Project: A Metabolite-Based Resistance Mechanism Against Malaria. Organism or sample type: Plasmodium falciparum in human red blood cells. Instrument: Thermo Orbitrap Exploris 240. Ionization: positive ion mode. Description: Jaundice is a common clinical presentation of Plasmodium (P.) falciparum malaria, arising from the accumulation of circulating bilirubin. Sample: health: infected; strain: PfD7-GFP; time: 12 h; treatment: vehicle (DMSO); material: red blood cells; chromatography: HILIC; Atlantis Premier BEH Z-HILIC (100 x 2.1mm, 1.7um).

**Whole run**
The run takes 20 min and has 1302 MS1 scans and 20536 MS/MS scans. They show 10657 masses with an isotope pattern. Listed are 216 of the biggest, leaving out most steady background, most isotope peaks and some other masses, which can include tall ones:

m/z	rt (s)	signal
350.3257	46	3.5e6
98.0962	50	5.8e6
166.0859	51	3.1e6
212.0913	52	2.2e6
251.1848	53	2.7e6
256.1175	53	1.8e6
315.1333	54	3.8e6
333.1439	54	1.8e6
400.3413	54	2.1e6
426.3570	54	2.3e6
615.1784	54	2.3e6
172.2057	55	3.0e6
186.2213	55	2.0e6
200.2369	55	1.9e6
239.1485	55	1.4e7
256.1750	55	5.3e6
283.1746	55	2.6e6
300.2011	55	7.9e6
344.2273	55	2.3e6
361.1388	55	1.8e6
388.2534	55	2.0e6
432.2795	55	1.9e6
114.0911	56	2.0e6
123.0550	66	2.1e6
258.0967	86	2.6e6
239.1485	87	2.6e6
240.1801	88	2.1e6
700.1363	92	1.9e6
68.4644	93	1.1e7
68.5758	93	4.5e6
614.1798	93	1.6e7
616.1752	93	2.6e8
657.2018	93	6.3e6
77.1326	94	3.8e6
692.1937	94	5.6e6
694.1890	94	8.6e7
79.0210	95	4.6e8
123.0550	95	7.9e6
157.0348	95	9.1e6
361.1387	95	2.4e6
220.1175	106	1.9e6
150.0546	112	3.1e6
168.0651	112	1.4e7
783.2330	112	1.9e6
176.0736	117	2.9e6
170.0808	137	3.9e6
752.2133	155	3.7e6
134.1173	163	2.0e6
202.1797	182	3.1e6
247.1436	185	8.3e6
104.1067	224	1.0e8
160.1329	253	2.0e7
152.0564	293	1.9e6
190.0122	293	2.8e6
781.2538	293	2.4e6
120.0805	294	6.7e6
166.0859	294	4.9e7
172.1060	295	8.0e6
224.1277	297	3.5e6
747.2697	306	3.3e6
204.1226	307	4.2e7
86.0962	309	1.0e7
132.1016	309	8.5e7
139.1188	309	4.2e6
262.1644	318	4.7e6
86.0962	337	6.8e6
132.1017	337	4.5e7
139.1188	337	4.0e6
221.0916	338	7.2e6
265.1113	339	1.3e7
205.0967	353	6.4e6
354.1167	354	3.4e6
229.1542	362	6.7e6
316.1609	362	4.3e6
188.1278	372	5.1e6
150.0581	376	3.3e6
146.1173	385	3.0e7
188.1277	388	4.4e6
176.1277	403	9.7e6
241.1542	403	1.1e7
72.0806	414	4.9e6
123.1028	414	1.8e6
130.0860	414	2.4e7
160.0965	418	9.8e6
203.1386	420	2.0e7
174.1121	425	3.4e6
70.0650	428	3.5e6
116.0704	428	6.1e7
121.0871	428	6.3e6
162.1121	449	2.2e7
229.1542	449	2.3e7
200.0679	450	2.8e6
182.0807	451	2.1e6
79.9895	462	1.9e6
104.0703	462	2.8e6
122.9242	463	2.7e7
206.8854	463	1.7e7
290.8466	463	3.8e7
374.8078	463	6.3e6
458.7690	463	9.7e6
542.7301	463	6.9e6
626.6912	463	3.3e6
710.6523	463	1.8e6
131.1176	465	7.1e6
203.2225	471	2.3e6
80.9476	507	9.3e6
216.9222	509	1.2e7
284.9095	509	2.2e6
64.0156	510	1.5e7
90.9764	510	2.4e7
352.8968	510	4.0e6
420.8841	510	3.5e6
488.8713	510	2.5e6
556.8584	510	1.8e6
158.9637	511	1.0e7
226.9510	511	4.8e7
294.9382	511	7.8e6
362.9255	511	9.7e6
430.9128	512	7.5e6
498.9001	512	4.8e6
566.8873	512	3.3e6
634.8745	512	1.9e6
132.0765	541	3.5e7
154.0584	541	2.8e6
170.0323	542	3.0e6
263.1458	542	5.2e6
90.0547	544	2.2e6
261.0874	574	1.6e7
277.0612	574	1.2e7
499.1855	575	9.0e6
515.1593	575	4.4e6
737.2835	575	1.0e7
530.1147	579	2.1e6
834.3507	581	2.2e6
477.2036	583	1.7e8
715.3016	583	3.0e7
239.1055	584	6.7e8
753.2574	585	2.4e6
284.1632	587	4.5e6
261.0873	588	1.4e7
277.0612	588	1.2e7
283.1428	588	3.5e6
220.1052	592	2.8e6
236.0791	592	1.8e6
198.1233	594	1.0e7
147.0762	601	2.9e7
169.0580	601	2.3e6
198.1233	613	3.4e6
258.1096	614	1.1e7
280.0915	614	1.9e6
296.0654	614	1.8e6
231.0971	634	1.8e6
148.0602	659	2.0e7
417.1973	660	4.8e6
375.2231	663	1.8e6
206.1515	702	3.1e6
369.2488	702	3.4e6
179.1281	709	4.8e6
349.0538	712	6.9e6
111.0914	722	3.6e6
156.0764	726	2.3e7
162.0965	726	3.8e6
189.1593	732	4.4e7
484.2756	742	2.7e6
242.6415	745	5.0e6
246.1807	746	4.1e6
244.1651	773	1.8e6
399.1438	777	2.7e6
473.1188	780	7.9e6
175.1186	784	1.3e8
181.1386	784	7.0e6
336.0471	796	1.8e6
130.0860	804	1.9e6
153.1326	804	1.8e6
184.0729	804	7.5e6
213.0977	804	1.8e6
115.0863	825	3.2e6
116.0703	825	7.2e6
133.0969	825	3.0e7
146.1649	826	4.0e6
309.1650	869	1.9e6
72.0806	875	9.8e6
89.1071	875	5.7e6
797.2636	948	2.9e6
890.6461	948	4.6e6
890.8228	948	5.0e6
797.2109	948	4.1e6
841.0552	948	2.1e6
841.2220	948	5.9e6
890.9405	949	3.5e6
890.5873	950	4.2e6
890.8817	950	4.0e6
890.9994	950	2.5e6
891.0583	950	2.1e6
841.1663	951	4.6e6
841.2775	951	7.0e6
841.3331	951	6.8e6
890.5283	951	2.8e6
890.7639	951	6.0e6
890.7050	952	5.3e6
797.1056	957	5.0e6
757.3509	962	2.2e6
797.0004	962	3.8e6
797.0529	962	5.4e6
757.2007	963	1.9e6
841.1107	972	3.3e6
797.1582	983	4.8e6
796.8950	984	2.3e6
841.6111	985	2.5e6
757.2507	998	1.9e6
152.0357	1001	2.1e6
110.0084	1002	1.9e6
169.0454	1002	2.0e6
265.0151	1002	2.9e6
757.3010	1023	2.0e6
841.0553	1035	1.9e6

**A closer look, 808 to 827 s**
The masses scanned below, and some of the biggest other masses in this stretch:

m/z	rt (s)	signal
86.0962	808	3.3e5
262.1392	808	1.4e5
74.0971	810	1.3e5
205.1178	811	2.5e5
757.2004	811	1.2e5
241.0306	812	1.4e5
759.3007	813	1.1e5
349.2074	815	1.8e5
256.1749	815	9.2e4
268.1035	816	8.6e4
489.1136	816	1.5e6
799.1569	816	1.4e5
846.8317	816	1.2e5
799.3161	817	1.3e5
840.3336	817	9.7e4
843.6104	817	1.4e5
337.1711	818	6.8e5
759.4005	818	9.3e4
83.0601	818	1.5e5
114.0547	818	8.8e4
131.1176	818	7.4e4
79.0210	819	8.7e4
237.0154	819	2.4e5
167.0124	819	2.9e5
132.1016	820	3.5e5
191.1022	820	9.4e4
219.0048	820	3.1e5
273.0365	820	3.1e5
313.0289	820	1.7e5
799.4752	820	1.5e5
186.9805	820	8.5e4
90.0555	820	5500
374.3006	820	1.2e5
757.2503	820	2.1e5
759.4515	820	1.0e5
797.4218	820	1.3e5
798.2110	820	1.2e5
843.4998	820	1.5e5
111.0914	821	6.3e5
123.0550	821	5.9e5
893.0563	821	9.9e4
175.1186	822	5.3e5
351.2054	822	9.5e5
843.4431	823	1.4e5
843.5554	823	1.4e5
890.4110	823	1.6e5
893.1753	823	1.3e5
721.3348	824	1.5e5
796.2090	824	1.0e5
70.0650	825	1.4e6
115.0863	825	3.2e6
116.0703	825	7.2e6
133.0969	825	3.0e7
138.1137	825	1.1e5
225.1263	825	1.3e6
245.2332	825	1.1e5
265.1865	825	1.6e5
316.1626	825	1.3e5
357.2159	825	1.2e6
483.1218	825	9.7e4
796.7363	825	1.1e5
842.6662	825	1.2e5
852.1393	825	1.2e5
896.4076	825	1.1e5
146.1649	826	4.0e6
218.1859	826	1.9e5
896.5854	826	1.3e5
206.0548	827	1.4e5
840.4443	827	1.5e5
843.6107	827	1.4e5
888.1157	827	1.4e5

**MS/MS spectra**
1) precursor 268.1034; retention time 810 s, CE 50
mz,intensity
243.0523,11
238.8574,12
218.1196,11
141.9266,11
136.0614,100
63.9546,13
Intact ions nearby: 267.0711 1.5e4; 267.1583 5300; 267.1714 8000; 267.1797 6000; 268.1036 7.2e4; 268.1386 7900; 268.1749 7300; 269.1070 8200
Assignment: Best ion formula, uncertain: C10H14N5O4+.
Possible structures for C10H13N5O4 [M+H]+ (probability): 2-(hydroxymethyl)-5-(2-imino-1H-purin-9-yl)oxolane-3,4-diol, N=c1nc2c(c[nH]1)ncn2C1OC(CO)C(O)C1O 0.14; Adenosine, Nc1ncnc2c1ncn2C1OC(CO)C(O)C1O 0.05; 2-(6-aminopurin-9-yl)oxane-3,4,5-triol, Nc1ncnc2c1ncn2C1OCC(O)C(O)C1O 0.03; not listed 0.78
Peaks: m/z 136.0614 C5H6N5+

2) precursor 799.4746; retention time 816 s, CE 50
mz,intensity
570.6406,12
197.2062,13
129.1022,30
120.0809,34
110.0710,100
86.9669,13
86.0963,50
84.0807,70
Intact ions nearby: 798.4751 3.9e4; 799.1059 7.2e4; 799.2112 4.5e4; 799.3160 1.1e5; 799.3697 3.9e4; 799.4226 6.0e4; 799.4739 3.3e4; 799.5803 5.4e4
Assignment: Low-mass fragments fit 129.1022 C6H13N2O+, 120.0809 C8H10N+, 110.0710 C5H8N3+, 86.0963 C5H12N+, 84.0807 C5H10N+. Commonly read as 120.0809 (phenylalanine immonium), 110.0710 (histidine immonium), 86.0963 (leucine or isoleucine immonium), though other structures fit. The spectrum may be mixed.

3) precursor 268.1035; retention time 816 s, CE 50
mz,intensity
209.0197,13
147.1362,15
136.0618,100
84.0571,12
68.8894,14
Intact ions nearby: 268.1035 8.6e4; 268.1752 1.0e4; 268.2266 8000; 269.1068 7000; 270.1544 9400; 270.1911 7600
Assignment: Best ion formula, uncertain: C10H14N5O4+.
Possible structures for C10H13N5O4 [M+H]+ (probability): 2-(hydroxymethyl)-5-(2-imino-1H-purin-9-yl)oxolane-3,4-diol, N=c1nc2c(c[nH]1)ncn2C1OC(CO)C(O)C1O 0.15; Adenosine, Nc1ncnc2c1ncn2C1OC(CO)C(O)C1O 0.05; 2-(6-aminopurin-9-yl)oxane-3,4,5-triol, Nc1ncnc2c1ncn2C1OCC(O)C(O)C1O 0.03; not listed 0.77
Peaks: m/z 136.0618 C5H6N5+

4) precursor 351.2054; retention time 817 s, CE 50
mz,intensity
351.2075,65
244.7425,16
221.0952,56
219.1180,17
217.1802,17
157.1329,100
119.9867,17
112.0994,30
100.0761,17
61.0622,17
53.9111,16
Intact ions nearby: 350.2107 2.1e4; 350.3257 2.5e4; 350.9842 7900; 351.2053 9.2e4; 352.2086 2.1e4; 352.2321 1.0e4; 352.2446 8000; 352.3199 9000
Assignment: Formula candidates: C22H27N2O2+, score 0.41. Low-mass fragments fit 157.1329 C8H17N2O+.

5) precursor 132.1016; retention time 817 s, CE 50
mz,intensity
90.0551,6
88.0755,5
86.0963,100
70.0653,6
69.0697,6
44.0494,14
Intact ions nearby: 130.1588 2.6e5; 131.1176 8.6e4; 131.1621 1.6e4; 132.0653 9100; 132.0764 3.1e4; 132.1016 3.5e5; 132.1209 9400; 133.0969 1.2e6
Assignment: [M+H]+ of C6H13NO2; probably Leucine, CC(C)CC(N)C(=O)O or a near isomer.
Peaks: m/z 90.0551 C3H8NO2+ loss of C3H6; m/z 88.0755 C4H10NO+ loss of C2H4O; m/z 86.0963 C5H12N+ loss of CH2O2; m/z 70.0653 C4H8N+ loss of C2H6O2; m/z 69.0697 C5H9+ loss of CH5NO2; m/z 44.0494 C2H6N+ loss of C4H8O2

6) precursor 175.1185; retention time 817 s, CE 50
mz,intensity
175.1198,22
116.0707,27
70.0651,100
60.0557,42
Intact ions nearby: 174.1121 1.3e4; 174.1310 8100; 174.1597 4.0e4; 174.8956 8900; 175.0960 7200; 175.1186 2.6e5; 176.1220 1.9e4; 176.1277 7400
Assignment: [M+H]+ of C6H14N4O2, probably Arginine, NC(N)=NCCCC(N)C(=O)O. Class: Carboxylic acids and derivatives.
Possible structures for C6H14N4O2 [M+H]+ (probability): Arginine, NC(N)=NCCCC(N)C(=O)O 0.89; not listed 0.11
Peaks: m/z 175.1198 C6H15N4O2+ precursor; m/z 116.0707 C5H10NO2+ (*CCCC(N)C(=O)O); m/z 70.0651 C4H8N+

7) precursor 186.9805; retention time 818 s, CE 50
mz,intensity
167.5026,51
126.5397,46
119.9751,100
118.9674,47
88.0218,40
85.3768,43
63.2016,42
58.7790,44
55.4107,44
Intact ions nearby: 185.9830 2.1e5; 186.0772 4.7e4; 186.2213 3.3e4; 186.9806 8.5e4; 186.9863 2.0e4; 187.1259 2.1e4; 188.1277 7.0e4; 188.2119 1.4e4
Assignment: Reads as inorganic or metal-containing ion.

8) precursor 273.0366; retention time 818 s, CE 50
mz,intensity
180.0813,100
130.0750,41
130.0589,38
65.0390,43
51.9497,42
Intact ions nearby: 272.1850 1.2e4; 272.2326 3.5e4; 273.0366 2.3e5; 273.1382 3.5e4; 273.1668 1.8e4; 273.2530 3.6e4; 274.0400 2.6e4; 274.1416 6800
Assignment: The ion is C7H14O9P+. A better scan would help confirm this. Much of the strong signal is not assigned to this ion.

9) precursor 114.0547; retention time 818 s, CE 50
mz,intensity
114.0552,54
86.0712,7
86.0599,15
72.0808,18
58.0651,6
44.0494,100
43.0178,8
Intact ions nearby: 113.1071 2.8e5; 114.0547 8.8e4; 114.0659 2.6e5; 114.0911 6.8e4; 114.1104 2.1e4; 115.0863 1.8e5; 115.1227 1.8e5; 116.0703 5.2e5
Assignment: The ion is C5H8NO2+. The spectrum may be mixed.
Possible structures (probability): N-acetylalanine, CC(=O)NC(C)C(=O)O as [M+H-H2O]+ 0.27; 1-methylpyrrole-2,4-diol, Cn1cc(O)cc1O as [M+H]+ 0.04; not listed 0.69
Peaks: m/z 114.0552 C5H8NO2+ precursor; m/z 86.0599 C4H8NO+ loss of CO; m/z 58.0651 C3H8N+ loss of C2O2; m/z 44.0494 C2H6N+ loss of C3H2O2; m/z 43.0178 C2H3O+ loss of C3H5NO

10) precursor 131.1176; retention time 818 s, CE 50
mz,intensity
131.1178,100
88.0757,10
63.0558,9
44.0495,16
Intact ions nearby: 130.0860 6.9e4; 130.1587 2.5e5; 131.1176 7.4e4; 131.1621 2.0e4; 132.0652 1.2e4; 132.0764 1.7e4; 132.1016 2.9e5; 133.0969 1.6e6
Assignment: Likely formula C6H14N2O ([M+H]+, ion C6H15N2O+).
Peaks: m/z 131.1178 C6H15N2O+ precursor; m/z 88.0757 C4H10NO+ loss of C2H5N; m/z 44.0495 C2H6N+ loss of C4H9NO

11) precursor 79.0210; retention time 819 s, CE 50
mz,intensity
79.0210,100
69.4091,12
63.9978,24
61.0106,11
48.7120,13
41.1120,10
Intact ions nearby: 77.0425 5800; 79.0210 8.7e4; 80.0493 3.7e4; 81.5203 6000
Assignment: Dimethyl sulfoxide, C[S+](C)[O-]; C2H6OS, [M+H]+. No standard was run.

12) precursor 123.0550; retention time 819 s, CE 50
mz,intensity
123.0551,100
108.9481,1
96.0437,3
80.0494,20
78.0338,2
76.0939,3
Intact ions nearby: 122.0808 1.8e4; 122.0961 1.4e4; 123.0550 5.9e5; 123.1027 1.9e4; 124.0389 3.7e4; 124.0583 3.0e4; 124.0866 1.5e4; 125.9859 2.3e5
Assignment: [M+H]+ of C6H6N2O; best candidate, uncertain: Nicotinamide, NC(=O)c1cccnc1. Class: Pyridines and derivatives.
Possible structures for C6H6N2O [M+H]+ (probability): Nicotinamide, NC(=O)c1cccnc1 0.70; not listed 0.30
Peaks: m/z 123.0551 C6H7N2O+ precursor; m/z 96.0437 C5H6NO+ loss of HCN; m/z 80.0494 C5H6N+ loss of HNCO; m/z 78.0338 C5H4N+ loss of CH3NO

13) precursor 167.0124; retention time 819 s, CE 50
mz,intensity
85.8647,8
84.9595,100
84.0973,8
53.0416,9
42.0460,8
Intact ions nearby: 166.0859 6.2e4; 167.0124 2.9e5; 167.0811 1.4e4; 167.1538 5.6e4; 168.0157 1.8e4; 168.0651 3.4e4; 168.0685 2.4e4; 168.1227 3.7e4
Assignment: Likely calcium adduct ion: CaC5H7N2O2+. A better scan would help confirm this.

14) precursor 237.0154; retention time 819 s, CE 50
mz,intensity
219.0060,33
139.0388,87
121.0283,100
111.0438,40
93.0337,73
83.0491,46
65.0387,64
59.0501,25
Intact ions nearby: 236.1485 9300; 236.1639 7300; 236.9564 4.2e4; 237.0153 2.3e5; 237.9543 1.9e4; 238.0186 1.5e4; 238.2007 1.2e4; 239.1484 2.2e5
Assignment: Likely formula C7H9O7P ([M+H]+, ion C7H10O7P+).
Peaks: m/z 219.0060 C7H8O6P+ loss of H2O; m/z 139.0388 C7H7O3+ loss of H3PO4; m/z 121.0283 C7H5O2+; m/z 111.0438 C6H7O2+; m/z 93.0337 C6H5O+; m/z 83.0491 C5H7O+; m/z 65.0387 C5H5+

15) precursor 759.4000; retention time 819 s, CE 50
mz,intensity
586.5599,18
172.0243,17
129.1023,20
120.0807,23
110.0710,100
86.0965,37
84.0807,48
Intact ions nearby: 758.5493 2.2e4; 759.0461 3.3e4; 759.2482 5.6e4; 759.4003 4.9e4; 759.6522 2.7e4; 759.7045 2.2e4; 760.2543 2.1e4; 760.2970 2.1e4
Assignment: Formula candidates: C35H59N4O14+, score 0.18. Low-mass fragments fit 172.0243 C6H6NO5+, 129.1023 C6H13N2O+, 120.0807 C8H10N+, 110.0710 C5H8N3+, 86.0965 C5H12N+, 84.0807 C5H10N+. Commonly read as 120.0807 (phenylalanine immonium), 110.0710 (histidine immonium), 86.0965 (leucine or isoleucine immonium), though other structures fit. The spectrum may be mixed.

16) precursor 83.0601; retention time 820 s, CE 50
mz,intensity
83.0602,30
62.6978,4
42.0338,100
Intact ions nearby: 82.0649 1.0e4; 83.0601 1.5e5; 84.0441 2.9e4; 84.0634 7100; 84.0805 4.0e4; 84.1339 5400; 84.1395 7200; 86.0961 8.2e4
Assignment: The ion is C4H7N2+. A better scan would help confirm this.
Peaks: m/z 83.0602 C4H7N2+ precursor; m/z 42.0338 C2H4N+ loss of C2H3N

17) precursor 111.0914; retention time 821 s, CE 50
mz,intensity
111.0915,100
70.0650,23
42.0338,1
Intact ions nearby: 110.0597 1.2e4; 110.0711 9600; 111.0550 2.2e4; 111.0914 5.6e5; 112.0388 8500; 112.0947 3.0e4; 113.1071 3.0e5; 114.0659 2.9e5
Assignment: The ion is C6H11N2+. A better scan would help confirm this.
Peaks: m/z 111.0915 C6H11N2+ precursor; m/z 70.0650 C4H8N+ loss of C2H3N; m/z 42.0338 C2H4N+ loss of C4H7N

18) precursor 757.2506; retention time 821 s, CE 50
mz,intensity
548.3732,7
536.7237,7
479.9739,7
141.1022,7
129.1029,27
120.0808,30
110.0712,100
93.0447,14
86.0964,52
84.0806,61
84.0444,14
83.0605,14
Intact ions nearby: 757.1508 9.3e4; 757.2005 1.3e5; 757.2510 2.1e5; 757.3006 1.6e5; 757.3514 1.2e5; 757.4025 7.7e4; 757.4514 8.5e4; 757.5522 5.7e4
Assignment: Formula candidates: C30H41N6O17+, score 0.12. Low-mass fragments fit 141.1022 C7H13N2O+, 120.0808 C8H10N+, 110.0712 C5H8N3+, 93.0447 C5H5N2+, 86.0964 C5H12N+, 84.0806 C5H10N+, 84.0444 C4H6NO+, 83.0605 C4H7N2+. Commonly read as 120.0808 (phenylalanine immonium), 110.0712 (histidine immonium), 86.0964 (leucine or isoleucine immonium), though other structures fit. The spectrum may be mixed.

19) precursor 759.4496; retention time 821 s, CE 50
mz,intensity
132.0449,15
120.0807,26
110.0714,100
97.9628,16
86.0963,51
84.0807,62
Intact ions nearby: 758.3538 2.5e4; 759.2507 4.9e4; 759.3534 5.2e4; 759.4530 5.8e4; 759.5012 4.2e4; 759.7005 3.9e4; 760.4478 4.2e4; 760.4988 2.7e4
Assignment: Low-mass fragments fit 120.0807 C8H10N+, 110.0714 C5H8N3+, 86.0963 C5H12N+, 84.0807 C5H10N+. Commonly read as 120.0807 (phenylalanine immonium), 110.0714 (histidine immonium), 86.0963 (leucine or isoleucine immonium), though other structures fit. The spectrum may be mixed.

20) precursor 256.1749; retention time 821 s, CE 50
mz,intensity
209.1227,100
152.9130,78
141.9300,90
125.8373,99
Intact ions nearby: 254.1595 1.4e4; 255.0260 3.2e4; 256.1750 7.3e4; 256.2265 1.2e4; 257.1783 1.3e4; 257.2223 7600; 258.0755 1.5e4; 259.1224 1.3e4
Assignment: The ion is C10H26NO6+. Another ion of the same compound would help confirm this. Much of the strong signal is not assigned to this ion.

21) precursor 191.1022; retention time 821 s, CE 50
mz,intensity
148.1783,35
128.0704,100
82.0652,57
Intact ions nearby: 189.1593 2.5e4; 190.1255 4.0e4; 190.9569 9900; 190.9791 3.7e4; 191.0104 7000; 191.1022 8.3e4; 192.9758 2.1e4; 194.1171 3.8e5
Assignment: Likely formula C7H14N2O4 ([M+H]+, ion C7H15N2O4+).
Possible structures for C7H14N2O4 [M+H]+ (probability): 2,6-diaminopimelic acid, NC(CCCC(N)C(=O)O)C(=O)O 0.37; not listed 0.63
Peaks: m/z 128.0704 C6H10NO2+ loss of CH5NO2; m/z 82.0652 C5H8N+

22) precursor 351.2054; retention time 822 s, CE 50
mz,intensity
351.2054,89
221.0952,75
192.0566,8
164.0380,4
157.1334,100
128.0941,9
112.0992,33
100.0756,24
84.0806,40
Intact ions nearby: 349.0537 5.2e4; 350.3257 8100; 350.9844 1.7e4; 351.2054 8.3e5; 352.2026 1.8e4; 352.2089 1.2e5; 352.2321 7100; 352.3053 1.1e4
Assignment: Formula candidates: C14H31N4O4S+, score 0.08. Low-mass fragments fit 157.1334 C8H17N2O+, 100.0756 C5H10NO+, 84.0806 C5H10N+. Commonly read as 84.0806 (lysine or pipecolate immonium), though other structures fit.

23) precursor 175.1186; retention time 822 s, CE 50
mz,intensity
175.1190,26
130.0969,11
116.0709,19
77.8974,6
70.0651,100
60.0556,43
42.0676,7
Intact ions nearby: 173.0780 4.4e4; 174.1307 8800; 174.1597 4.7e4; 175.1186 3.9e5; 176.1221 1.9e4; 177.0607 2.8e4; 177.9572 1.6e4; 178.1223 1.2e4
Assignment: [M+H]+ of C6H14N4O2; best candidate, uncertain: Arginine, NC(N)=NCCCC(N)C(=O)O. Class: Carboxylic acids and derivatives.
Possible structures for C6H14N4O2 [M+H]+ (probability): Arginine, NC(N)=NCCCC(N)C(=O)O 0.68; not listed 0.32
Peaks: m/z 175.1190 C6H15N4O2+ precursor; m/z 130.0969 C5H12N3O+ loss of CH3NO; m/z 116.0709 C5H10NO2+ loss of CH5N3; m/z 70.0651 C4H8N+

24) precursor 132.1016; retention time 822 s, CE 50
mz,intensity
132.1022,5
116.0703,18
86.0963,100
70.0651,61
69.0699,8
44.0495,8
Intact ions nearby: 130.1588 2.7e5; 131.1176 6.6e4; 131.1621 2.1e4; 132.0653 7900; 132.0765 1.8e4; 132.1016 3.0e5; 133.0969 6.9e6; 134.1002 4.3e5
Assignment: Tentatively Leucine, CC(C)CC(N)C(=O)O or a related isomer (C6H13NO2, [M+H]+).
Peaks: m/z 132.1022 C6H14NO2+ precursor; m/z 116.0703 C5H10NO2+ loss of CH4; m/z 86.0963 C5H12N+ loss of CH2O2; m/z 70.0651 C4H8N+ loss of C2H6O2; m/z 69.0699 C5H9+ loss of CH5NO2; m/z 44.0495 C2H6N+ loss of C4H8O2

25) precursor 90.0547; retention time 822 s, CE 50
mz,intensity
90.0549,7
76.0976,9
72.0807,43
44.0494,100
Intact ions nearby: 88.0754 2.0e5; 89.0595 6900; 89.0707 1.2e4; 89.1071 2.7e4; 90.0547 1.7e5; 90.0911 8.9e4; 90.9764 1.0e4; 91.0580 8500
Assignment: Likely formula C3H7NO2 ([M+H]+, ion C3H8NO2+).
Possible structures for C3H7NO2 [M+H]+ (probability): beta-Alanine, NCCC(=O)O 0.14; Alanine, CC(N)C(=O)O 0.04; Sarcosine, CNCC(=O)O 0.04; not listed 0.78
Peaks: m/z 90.0549 C3H8NO2+ precursor; m/z 44.0494 C2H6N+ loss of CH2O2

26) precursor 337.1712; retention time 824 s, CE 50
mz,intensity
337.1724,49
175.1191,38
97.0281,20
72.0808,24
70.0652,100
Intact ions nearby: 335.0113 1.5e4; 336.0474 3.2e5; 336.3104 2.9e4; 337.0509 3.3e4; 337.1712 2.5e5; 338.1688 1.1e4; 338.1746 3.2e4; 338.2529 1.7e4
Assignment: Likely formula C12H24N4O7 ([M+H]+, ion C12H25N4O7+). A better scan would help confirm this.
Peaks: m/z 337.1724 C12H25N4O7+ precursor; m/z 175.1191 C6H15N4O2+; m/z 97.0281 C5H5O2+; m/z 72.0808 C4H10N+; m/z 70.0652 C4H8N+

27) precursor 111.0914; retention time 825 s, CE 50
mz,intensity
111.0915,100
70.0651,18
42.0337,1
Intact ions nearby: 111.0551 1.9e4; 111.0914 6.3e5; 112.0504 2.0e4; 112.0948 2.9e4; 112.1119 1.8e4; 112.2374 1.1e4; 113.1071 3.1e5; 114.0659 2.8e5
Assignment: The ion is C6H11N2+. A better scan would help confirm this.
Peaks: m/z 111.0915 C6H11N2+ precursor; m/z 70.0651 C4H8N+ loss of C2H3N; m/z 42.0337 C2H4N+ loss of C4H7N

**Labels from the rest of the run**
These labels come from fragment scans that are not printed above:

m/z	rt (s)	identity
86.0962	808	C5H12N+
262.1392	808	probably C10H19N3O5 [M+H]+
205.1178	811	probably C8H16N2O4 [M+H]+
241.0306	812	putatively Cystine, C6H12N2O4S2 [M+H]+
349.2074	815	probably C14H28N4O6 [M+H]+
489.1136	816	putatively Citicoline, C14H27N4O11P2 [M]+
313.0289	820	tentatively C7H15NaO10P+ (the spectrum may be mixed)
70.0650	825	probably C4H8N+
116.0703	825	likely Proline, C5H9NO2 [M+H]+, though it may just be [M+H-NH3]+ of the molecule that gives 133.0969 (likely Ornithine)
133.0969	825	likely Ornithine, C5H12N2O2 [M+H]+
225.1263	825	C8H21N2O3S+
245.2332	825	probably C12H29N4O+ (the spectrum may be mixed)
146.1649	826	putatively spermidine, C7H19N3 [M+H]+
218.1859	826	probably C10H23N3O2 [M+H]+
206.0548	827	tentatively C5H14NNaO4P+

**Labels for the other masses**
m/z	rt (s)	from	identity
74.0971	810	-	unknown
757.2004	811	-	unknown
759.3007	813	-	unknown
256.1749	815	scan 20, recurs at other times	probably C10H26NO6+ (the spectrum may be mixed) (perhaps background, or a peak's tail)
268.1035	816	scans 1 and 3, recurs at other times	tentatively C10H14N5O4+ (perhaps background, or a peak's tail)
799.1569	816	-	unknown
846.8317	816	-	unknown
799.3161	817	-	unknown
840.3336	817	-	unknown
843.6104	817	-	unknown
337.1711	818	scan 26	probably C12H24N4O7 [M+H]+
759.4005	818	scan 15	unknown
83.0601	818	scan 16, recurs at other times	probably C4H7N2+ (perhaps background, or a peak's tail)
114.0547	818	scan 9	C5H8NO2+ (the spectrum may be mixed)
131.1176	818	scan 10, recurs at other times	probably C6H14N2O [M+H]+ (perhaps background, or a peak's tail)
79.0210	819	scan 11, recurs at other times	likely Dimethyl sulfoxide, C2H6OS [M+H]+, usually a lab contaminant (perhaps background, or a peak's tail)
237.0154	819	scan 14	probably C7H9O7P [M+H]+
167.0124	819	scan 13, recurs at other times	probably a calcium adduct ion (perhaps background, or a peak's tail)
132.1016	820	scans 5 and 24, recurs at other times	likely Leucine or an isomer, C6H13NO2 [M+H]+ (perhaps background, or a peak's tail)
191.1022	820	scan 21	probably C7H14N2O4 [M+H]+
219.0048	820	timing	probably [M+H-H2O]+ of the molecule that gives 237.0154 (C7H9O7P)
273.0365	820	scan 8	probably C7H14O9P+ (the spectrum may be mixed)
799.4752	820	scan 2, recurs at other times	unknown (perhaps background, or a peak's tail)
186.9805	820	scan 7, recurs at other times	probably an inorganic or metal-containing ion (perhaps background, or a peak's tail)
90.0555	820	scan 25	probably C3H7NO2 [M+H]+
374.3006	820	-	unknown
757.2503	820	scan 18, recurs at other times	unknown (perhaps background, or a peak's tail)
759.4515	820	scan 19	unknown
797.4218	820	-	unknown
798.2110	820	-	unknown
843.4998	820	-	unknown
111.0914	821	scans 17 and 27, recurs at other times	probably C6H11N2+ (perhaps background, or a peak's tail)
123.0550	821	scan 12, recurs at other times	tentatively Nicotinamide, C6H6N2O [M+H]+ (perhaps background, or a peak's tail)
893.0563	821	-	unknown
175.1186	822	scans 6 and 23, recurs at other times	likely Arginine, C6H14N4O2 [M+H]+ (perhaps background, or a peak's tail)
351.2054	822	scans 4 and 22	unknown
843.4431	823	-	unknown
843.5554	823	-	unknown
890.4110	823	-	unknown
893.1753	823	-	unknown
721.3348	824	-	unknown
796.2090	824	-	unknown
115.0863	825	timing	probably [M+H-H2O]+ of the molecule that gives 133.0969 (likely Ornithine)
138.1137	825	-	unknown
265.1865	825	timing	probably [2M+H]+ of the molecule that gives 133.0969 (likely Ornithine)
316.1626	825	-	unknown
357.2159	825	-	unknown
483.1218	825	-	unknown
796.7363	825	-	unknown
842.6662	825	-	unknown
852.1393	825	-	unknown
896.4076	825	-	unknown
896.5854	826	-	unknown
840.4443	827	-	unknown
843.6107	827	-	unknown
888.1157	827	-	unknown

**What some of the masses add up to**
- At 819 s, 2 masses probably come from one molecule, C7H9O7P: 237.0154 [M+H]+ and 219.0048 [M+H-H2O]+.
- At 825 s, 3 masses probably come from one molecule, likely Ornithine (C5H12N2O2): 133.0969 [M+H]+, 115.0863 [M+H-H2O]+ and 265.1865 [2M+H]+.